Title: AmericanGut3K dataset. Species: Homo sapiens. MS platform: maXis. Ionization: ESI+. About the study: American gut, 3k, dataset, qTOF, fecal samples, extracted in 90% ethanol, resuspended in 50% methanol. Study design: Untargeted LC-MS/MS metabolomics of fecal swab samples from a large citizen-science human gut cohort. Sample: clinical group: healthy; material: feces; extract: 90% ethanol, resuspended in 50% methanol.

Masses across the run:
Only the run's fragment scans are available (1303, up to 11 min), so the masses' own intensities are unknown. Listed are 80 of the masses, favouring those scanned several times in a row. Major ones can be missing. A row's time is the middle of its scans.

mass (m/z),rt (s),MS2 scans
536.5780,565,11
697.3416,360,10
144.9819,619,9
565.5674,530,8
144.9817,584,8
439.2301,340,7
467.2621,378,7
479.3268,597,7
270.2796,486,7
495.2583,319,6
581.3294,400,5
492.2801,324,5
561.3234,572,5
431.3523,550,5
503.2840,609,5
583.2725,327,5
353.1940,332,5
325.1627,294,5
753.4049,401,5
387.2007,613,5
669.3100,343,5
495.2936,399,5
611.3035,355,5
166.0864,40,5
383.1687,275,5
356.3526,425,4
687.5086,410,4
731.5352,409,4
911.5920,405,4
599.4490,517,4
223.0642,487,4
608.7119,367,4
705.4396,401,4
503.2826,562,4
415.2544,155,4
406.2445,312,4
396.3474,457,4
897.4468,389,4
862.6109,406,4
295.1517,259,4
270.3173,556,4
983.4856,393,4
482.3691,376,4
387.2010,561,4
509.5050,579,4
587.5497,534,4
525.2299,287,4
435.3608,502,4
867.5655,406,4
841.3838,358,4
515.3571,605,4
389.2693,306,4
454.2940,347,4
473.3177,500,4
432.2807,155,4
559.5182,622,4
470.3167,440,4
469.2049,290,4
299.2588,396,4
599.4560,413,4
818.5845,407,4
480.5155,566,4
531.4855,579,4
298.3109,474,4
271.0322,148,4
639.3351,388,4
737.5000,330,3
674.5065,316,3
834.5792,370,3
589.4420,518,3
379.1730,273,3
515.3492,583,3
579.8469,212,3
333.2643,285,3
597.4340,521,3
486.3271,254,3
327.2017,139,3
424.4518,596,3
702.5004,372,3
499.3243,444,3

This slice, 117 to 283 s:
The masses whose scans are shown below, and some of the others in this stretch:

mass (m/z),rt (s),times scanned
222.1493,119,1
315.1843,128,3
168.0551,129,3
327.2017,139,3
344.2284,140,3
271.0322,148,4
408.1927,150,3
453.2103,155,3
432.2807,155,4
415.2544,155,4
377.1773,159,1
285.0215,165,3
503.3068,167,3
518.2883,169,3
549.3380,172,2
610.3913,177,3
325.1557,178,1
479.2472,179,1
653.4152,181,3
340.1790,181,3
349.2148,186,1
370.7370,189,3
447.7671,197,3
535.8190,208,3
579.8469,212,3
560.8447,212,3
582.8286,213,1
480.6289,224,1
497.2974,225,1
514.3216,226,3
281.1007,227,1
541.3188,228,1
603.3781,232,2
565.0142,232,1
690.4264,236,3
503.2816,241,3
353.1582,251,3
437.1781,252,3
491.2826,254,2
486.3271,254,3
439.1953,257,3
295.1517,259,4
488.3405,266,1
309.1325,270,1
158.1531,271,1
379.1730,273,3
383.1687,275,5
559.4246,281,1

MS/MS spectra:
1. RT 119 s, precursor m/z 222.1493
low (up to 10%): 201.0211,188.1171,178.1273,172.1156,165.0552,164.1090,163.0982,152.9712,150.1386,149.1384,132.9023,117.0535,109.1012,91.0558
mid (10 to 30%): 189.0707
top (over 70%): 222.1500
Tentative composition C13H20NO2+. A better scan would help confirm this.

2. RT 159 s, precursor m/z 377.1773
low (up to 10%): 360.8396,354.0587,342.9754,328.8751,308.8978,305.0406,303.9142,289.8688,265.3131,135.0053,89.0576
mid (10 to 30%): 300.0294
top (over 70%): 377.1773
Tentative composition C15H30NaO9+. Another ion of the same compound would help confirm this.

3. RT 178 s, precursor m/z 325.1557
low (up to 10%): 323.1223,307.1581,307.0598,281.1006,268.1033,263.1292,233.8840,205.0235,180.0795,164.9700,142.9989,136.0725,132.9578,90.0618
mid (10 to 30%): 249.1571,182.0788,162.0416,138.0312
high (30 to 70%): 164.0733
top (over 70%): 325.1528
Tentative composition C19H21N2O3+. A better scan would help confirm this.

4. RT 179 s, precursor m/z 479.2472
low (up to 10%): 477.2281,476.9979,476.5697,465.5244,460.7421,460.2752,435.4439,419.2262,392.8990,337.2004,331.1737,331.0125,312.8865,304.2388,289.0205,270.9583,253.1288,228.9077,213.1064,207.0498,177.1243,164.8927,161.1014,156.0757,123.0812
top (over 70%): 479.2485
Tentative composition C20H40NaO11+. Another ion of the same compound would help confirm this.

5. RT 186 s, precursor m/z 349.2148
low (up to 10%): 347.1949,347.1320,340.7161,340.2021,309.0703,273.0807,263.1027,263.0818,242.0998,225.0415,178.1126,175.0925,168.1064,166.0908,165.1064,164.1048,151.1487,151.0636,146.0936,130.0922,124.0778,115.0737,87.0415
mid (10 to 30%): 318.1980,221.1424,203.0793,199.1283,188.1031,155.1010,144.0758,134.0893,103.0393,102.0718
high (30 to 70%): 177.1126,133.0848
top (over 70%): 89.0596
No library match. No formula scored well. By mass alone: 151.1487 C11H19+, 144.0758 C5H10N3O2+, 103.0393 C4H7O3+, 89.0596 C4H9O2+. Commonly read as 89.0596 (polyethylene glycol unit), though other structures fit.

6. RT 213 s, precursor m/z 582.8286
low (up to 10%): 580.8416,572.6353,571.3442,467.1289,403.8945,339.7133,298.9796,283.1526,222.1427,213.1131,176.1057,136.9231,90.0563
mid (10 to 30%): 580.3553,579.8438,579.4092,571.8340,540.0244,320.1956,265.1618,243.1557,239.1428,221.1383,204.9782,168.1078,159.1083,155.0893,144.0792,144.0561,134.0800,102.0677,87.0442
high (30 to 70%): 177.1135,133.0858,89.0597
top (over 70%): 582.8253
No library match. No formula scored well. By mass alone: 134.0800 C5H12NO3+, 89.0597 C4H9O2+, 87.0442 C4H7O2+. Commonly read as 89.0597 (polyethylene glycol unit), though other structures fit.

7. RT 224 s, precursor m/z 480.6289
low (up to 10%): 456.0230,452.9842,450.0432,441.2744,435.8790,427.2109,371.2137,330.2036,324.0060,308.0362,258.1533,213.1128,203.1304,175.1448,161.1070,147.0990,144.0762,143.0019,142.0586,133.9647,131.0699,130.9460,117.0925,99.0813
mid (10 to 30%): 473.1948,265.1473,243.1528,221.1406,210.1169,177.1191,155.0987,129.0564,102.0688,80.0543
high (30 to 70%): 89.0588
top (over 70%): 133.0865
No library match. No formula scored well. By mass alone: 161.1070 C10H13N2+, 144.0762 C5H10N3O2+, 133.0865 C6H13O3+, 99.0813 C6H11O+, 89.0588 C4H9O2+. Commonly read as 133.0865 (polyethylene glycol unit), 89.0588 (polyethylene glycol unit), though other structures fit.

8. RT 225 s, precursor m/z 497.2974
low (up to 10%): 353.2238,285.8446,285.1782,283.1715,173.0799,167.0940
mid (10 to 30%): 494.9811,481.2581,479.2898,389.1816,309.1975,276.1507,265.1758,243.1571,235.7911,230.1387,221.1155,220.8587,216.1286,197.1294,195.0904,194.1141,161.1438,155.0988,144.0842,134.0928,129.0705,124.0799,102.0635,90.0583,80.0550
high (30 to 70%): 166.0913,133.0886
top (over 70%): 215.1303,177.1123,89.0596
Tentative composition C23H45O11+. A better scan would help confirm this. Much of the strong signal is not assigned to this ion.

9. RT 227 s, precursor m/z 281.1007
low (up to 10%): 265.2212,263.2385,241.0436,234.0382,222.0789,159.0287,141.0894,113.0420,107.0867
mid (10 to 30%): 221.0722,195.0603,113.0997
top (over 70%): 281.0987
Tentative composition C12H18NaO6+. A better scan would help confirm this.

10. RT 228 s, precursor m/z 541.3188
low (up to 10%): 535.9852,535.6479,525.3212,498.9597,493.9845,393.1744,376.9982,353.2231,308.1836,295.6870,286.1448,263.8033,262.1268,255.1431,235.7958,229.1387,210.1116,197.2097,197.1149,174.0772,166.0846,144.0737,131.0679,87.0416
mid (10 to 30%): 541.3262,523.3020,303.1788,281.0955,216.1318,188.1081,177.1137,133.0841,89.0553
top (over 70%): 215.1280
Tentative composition C25H49O12+. A better scan would help confirm this.

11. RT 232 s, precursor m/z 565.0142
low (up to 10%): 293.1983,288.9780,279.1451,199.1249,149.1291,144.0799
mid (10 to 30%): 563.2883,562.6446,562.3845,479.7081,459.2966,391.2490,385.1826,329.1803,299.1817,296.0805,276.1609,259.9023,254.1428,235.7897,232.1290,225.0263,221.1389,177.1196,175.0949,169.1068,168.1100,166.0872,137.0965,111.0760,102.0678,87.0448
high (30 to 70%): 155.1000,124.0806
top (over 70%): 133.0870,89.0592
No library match. No formula scored well. By mass alone: 144.0799 C10H10N+, 137.0965 C9H13O+, 89.0592 C4H9O2+, 87.0448 C4H7O2+. Commonly read as 89.0592 (polyethylene glycol unit), though other structures fit.

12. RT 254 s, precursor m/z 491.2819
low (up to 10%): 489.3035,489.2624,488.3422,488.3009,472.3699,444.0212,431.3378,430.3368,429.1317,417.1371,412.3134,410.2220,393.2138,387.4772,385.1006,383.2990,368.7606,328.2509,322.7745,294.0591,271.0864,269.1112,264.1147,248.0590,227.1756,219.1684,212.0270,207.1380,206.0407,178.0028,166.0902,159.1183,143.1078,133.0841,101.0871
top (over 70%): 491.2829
Tentative composition C22H44NaO10+. Another ion of the same compound would help confirm this.

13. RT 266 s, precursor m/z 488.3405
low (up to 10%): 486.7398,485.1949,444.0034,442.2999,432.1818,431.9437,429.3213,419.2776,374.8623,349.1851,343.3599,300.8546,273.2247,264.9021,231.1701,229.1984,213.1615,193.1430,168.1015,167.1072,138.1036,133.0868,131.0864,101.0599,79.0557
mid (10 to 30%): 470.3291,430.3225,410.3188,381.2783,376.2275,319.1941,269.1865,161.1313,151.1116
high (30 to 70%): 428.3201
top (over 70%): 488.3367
Tentative composition C29H46NO5+. A better scan would help confirm this.

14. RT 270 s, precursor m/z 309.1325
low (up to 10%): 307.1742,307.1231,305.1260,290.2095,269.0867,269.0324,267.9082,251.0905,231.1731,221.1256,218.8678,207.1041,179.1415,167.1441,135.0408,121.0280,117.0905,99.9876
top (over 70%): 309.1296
Tentative composition C14H22NaO6+. A better scan would help confirm this.

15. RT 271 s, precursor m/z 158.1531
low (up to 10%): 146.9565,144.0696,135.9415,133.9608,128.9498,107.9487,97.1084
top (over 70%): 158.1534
Tentative composition C9H20NO+. A better scan would help confirm this.

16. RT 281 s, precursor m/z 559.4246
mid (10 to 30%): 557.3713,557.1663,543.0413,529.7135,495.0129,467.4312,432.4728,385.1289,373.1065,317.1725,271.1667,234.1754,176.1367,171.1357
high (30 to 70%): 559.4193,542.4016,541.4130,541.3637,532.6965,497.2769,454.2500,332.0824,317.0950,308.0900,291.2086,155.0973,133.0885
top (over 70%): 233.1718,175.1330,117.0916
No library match. Candidate ion formulas, none certain: C32H55N4O4+, score 0.19. Neutral losses: H2O to 541.4130. By mass alone: 117.0916 C6H13O2+.

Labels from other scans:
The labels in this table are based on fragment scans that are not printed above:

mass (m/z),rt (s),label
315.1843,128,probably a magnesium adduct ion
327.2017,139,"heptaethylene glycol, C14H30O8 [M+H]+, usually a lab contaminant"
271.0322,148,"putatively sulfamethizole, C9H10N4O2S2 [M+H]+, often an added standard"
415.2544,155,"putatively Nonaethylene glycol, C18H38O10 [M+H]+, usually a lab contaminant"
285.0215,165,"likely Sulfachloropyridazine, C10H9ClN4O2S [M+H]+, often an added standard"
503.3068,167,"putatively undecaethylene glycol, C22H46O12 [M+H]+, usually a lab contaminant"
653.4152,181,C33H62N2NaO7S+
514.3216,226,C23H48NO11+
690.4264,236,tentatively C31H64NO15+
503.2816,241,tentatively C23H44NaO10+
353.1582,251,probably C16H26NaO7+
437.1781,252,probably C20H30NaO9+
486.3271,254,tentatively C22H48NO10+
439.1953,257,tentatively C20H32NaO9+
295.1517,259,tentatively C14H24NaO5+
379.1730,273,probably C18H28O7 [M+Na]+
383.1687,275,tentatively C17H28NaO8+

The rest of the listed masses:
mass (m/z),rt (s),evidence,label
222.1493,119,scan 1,tentatively C13H20NO2+
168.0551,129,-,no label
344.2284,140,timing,"probably [M+NH4]+ of the molecule that gives 327.2017 (heptaethylene glycol), usually a lab contaminant"
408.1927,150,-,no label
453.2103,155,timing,"probably [M+K]+ of the molecule that gives 415.2544 (putatively Nonaethylene glycol), usually a lab contaminant"
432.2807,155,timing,"probably [M+NH4]+ of the molecule that gives 415.2544 (putatively Nonaethylene glycol), usually a lab contaminant"
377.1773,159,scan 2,tentatively C15H30NaO9+
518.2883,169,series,"probably a PEG-type polymer or detergent, one of a series 44.026 Da apart in neutral mass"
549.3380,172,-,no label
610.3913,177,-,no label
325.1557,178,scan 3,tentatively C19H21N2O3+
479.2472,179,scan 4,tentatively C20H40NaO11+
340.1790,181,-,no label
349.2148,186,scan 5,no label
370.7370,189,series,"probably a PEG-type polymer or detergent, one of a series 44.026 Da apart in neutral mass"
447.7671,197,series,"probably a PEG-type polymer or detergent, one of a series 44.026 Da apart in neutral mass"
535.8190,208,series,"probably a PEG-type polymer or detergent, one of a series 44.026 Da apart in neutral mass"
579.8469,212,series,"probably a PEG-type polymer or detergent, one of a series 44.026 Da apart in neutral mass"
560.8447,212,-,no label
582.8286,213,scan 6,no label
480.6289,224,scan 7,no label
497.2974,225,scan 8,tentatively C23H45O11+ (the spectrum may be mixed)
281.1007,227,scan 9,tentatively C12H18NaO6+
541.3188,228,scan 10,tentatively C25H49O12+
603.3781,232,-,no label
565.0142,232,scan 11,no label
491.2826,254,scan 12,tentatively C22H44NaO10+
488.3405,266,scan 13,tentatively C29H46NO5+
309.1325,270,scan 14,tentatively C14H22NaO6+
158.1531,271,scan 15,tentatively C9H20NO+
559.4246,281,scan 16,no label

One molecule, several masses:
- At 139 s, 2 masses probably come from one molecule, heptaethylene glycol (C14H30O8), usually a lab contaminant: 327.2017 [M+H]+ and 344.2284 [M+NH4]+.
- At 155 s, 3 masses probably come from one molecule, putatively Nonaethylene glycol (C18H38O10), usually a lab contaminant: 415.2544 [M+H]+, 432.2807 [M+NH4]+ and 453.2103 [M+K]+.